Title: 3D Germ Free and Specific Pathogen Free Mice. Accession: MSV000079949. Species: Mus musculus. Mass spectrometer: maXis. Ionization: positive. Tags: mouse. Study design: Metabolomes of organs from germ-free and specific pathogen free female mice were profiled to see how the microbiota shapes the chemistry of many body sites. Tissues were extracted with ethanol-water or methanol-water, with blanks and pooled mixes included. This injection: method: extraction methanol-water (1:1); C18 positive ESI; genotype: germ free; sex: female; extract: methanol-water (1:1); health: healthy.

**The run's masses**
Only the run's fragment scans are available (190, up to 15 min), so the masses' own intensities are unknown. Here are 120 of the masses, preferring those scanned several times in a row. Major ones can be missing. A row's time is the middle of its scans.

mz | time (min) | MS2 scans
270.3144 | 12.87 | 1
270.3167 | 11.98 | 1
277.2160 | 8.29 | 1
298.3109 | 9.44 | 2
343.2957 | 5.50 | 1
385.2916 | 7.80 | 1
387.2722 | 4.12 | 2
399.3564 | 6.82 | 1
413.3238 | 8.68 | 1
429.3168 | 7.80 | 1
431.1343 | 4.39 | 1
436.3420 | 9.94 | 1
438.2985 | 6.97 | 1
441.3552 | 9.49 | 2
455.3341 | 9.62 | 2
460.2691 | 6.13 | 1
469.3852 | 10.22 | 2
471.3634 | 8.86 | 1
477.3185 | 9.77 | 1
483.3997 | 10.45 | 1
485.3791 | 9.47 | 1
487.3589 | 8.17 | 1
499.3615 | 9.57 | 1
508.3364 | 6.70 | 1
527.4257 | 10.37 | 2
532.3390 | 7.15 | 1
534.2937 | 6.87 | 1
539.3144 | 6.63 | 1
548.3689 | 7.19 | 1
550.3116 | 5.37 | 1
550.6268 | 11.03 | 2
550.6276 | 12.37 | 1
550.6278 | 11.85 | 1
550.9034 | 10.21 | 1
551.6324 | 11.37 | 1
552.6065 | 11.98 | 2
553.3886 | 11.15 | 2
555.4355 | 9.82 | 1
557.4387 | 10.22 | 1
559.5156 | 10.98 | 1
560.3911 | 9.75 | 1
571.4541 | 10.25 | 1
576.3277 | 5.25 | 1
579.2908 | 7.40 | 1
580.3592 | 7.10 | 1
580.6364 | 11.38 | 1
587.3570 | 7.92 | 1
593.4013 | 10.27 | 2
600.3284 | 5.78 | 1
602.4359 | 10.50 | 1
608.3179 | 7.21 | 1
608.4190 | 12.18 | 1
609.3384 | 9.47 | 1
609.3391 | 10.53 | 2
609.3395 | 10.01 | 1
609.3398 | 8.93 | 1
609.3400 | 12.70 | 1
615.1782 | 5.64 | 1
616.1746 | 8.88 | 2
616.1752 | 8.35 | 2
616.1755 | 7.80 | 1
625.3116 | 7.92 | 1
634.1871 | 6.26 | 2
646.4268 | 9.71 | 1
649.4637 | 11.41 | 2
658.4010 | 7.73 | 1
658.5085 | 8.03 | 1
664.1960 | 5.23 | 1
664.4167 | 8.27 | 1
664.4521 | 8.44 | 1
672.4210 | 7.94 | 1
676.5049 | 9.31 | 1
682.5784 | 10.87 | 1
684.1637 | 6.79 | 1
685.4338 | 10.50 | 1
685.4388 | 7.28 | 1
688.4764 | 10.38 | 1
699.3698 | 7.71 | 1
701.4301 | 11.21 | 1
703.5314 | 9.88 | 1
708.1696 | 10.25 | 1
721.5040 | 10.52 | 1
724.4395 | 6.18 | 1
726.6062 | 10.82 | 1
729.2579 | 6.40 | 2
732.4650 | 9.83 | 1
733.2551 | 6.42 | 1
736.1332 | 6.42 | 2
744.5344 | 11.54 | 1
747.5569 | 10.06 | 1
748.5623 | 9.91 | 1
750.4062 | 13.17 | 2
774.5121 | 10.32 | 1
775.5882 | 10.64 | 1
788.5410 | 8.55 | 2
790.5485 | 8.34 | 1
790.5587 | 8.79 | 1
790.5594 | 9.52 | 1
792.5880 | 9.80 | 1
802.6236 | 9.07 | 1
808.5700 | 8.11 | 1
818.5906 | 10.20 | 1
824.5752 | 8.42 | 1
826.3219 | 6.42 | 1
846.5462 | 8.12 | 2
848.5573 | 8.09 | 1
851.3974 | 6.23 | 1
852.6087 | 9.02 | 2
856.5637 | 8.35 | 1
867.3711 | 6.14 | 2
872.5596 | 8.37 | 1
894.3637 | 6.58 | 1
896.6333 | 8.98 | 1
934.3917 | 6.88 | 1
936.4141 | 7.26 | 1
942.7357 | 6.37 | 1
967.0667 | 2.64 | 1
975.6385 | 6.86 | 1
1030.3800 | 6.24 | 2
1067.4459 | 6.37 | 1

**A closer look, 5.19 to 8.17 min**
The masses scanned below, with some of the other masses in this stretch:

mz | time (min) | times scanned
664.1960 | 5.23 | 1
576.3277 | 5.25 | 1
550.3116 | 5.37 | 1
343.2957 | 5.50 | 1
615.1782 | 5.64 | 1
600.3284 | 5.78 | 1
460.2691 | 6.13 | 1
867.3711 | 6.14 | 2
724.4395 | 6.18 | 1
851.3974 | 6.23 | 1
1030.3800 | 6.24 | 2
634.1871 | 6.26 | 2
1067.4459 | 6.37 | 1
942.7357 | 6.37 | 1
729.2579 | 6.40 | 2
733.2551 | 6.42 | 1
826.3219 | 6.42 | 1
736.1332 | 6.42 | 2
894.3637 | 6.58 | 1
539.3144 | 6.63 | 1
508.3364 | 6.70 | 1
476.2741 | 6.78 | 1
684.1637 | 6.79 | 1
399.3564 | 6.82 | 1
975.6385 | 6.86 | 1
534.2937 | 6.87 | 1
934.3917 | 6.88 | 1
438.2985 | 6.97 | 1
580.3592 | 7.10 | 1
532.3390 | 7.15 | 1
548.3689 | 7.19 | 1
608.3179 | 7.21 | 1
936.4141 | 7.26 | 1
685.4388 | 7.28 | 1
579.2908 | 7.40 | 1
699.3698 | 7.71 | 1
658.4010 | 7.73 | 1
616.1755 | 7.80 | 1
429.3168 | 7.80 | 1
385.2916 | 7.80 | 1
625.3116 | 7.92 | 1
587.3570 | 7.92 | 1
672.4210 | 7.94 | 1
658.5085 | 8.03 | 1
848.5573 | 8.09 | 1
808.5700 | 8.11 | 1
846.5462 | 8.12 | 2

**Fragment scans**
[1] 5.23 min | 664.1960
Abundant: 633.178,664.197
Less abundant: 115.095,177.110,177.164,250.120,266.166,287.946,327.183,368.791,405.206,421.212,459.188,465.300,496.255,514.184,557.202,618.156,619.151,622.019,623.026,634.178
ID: Losses from the precursor: C2H6O to 618.156. No formula scored well. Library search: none.

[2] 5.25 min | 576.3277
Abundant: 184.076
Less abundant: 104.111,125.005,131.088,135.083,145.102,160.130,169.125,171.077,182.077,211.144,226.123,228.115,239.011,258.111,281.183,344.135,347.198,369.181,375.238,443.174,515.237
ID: Tentative composition C28H51NO9P+.

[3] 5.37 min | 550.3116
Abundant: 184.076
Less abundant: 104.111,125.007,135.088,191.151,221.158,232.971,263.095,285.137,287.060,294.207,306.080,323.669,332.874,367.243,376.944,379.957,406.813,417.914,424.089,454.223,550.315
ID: No formula scored well. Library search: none.

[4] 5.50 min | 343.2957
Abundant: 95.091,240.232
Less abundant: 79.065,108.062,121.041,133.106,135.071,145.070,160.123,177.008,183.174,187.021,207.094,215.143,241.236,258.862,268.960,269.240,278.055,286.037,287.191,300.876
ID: Tentative composition C19H39N2O3+. Much of the strong signal is not assigned to this ion.

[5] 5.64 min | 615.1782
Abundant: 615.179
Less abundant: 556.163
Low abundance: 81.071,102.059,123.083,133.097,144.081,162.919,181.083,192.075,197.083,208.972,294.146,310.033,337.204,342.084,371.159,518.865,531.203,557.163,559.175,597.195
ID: Low-mass fragments fit 144.081 C10H10N+, 133.097 C5H13N2O2+. No formula scored well. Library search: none.

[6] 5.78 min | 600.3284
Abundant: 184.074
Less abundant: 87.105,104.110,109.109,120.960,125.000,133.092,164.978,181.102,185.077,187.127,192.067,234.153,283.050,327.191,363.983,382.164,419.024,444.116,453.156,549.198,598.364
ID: Tentative composition C30H51NO9P+.

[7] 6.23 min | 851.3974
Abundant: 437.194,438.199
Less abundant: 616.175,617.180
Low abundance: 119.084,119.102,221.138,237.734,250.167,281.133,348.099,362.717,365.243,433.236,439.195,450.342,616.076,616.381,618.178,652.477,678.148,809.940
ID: Tentative composition C48H60NaO12+. A better scan would help confirm this. Estimated probability 0.77.

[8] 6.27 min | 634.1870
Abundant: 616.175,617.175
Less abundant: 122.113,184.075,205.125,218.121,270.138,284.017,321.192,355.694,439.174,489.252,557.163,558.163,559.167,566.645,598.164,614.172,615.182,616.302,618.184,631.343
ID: Losses from the precursor: H2O to 616.175, 2 H2O to 598.164. No formula scored well. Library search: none.

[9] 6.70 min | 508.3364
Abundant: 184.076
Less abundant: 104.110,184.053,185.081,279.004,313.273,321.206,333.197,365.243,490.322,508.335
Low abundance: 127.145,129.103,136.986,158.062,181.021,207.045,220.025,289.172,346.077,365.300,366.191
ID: Low-mass fragments fit 129.103 C6H13N2O+. No formula scored well. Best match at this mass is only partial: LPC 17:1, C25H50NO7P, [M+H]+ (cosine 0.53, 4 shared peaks).

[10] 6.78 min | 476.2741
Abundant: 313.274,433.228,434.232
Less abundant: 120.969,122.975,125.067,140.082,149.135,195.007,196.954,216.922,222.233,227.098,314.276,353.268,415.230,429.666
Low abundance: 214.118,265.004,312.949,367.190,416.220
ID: Composition C21H44NNaO7P+; not identified further.

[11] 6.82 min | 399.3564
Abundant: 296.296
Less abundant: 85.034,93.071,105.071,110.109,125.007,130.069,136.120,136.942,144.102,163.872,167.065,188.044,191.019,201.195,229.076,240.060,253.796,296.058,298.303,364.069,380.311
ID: Tentative composition C23H47N2O3+. A better scan would help confirm this. Much of the strong signal is not assigned to this ion.

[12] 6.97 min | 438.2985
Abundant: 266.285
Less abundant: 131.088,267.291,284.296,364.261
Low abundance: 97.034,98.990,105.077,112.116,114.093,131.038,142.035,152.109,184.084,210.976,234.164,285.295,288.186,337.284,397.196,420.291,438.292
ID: A weak lead: LPE O-16:1, C21H44NO6P, [M+H]+. Estimated probability 0.61.
Peaks: 364.261 C18H39NO4P+ loss of C3H6O2 | 284.296 C18H38NO+ | 266.285 C18H36N+

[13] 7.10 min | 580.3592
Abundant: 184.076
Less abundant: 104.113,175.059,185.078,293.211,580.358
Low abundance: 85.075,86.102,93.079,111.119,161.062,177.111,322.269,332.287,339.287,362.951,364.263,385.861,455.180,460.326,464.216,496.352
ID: Tentative composition C28H55NO9P+. Estimated probability 0.68. Class: Glycerophospholipids.
Peaks: 580.358 C28H55NO9P+ (precursor) | 364.263 C18H39NO4P+ | 293.211 C18H29O3+ | 184.076 C12H10NO+ | 177.111 C8H17O4+ | 175.059 C7H11O5+

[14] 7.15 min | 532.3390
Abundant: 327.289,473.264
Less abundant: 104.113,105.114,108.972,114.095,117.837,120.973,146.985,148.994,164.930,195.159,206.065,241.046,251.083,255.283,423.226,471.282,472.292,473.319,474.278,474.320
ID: Tentative composition C25H52NNaO7P+. A better scan would help confirm this.

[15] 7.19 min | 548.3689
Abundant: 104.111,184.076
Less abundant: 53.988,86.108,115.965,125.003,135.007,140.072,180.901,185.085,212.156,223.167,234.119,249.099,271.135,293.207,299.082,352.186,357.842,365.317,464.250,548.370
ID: A weak lead: LPC 20:2, C28H54NO7P, [M+H]+.

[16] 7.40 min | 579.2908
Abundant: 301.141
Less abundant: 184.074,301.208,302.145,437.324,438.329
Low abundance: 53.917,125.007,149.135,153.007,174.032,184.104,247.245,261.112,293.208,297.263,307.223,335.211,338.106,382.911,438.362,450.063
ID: Tentative composition C32H44NaO8+. A better scan would help confirm this. Estimated probability 0.74.
Peaks: 307.223 C17H32NaO3+ | 301.141 C16H22NaO4+ | 293.208 C16H30NaO3+ | 261.112 C15H17O4+

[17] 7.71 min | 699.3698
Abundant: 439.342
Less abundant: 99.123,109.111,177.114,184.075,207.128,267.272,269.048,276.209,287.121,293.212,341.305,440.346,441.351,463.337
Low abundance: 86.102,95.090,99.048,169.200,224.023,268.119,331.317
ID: Ranked ion formulas (unconfirmed): C41H49F2N4O4+, score 0.38; C38H50F3N4O5+, score 0.35. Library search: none.

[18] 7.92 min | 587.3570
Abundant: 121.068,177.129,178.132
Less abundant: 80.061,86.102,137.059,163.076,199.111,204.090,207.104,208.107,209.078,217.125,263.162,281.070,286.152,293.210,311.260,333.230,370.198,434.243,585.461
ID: Tentative composition C34H51O8+. This ion alone may not settle the call. Much of the strong signal is not assigned to this ion.

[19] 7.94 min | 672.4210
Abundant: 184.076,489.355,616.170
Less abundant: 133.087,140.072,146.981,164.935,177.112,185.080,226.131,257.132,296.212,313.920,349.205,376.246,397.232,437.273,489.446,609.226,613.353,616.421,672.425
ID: Tentative composition C33H64NNaO9P+.

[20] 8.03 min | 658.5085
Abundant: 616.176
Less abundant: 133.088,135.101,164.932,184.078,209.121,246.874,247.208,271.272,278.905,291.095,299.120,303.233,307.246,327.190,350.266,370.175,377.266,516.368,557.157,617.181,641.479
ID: Tentative composition C33H72NO11+. The call may need more than this one scan. Much of the strong signal is not assigned to this ion.

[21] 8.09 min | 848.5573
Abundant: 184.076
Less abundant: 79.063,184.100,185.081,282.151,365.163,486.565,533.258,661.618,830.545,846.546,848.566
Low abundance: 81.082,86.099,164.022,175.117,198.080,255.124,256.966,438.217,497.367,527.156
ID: Tentative composition C44H81NO12P+. The selected precursor is its M+2 isotope peak. Estimated probability 0.52.

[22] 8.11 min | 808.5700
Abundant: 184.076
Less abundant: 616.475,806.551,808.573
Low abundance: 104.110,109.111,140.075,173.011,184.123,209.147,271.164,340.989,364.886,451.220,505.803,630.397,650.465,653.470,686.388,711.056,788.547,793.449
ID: Likely formula C42H82NO11P ([M+H]+, ion C42H83NO11P+). Estimated probability 0.82.
Ranked candidates: CCCCCCCCCCCCCCCC(=O)OCC(COP(=O)([O-])OCC[N+](C)(C)C)OC(=O)CCCCCCCC1OOC(CCCCCCCC)O1 as [M+H]+ (0.44) | CCCCCCCCCCCCCCCC(=O)OCC(COP(=O)(O)OCC[N+](C)(C)C)OC(=O)CCCCCCCC1OOOC1CCCCCCCC as [M]+ (0.07) | something else (0.49)
Peaks: 808.573 C42H83NO11P+ (precursor) | 630.397 C29H61NO11P+ | 616.475 C34H66NO8+ | 184.076 C12H10NO+

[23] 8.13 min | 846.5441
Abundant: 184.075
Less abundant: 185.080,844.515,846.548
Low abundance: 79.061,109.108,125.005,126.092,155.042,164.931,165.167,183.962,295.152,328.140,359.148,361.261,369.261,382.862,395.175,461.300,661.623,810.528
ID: Tentative composition C44H81NO12P+. Estimated probability 0.58.
Peaks: 810.528 C44H77NO10P+ loss of 2 H2O | 395.175 C24H28O3P+ | 369.261 C21H37O5+ | 328.140 C15H22NO7+ | 184.075 C12H10NO+ | 126.092 C7H12NO+

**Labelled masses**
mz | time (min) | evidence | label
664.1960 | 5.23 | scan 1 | no label
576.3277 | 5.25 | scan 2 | tentatively C28H51NO9P+
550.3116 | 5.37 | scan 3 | no label
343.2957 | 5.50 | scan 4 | tentatively C19H39N2O3+ (the spectrum may be mixed)
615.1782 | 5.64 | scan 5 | no label
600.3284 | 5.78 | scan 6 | tentatively C30H51NO9P+
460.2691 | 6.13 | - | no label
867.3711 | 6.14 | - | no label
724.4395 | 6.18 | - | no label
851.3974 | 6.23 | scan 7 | tentatively C48H60NaO12+
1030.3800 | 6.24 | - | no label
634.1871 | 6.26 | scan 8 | no label
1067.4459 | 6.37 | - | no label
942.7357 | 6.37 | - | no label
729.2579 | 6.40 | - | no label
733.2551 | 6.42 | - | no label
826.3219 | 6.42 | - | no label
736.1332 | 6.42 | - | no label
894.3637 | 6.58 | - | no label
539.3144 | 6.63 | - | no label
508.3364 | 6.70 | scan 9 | no label
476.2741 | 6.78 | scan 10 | probably C21H44NNaO7P+
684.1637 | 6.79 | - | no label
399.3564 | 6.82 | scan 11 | tentatively C23H47N2O3+ (the spectrum may be mixed)
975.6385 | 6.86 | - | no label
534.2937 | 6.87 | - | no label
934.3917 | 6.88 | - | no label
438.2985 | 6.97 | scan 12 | tentatively LPE O-16:1, C21H44NO6P [M+H]+
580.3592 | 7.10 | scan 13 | tentatively C28H55NO9P+
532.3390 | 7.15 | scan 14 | tentatively C25H52NNaO7P+
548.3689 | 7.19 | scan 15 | tentatively LPC 20:2, C28H54NO7P [M+H]+
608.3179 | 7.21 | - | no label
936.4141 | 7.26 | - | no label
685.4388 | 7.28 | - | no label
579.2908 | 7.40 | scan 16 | tentatively C32H44NaO8+
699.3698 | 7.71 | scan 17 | no label
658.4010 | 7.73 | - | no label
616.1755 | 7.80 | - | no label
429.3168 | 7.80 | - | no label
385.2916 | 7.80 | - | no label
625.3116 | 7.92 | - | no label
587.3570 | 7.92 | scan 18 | tentatively C34H51O8+ (the spectrum may be mixed)
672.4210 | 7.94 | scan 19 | tentatively C33H64NNaO9P+
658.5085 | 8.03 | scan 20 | tentatively C33H72NO11+ (the spectrum may be mixed)
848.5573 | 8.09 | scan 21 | perhaps an isotope peak of C44H81NO12P+
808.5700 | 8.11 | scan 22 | probably C42H82NO11P [M+H]+
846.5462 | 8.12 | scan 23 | tentatively C44H81NO12P+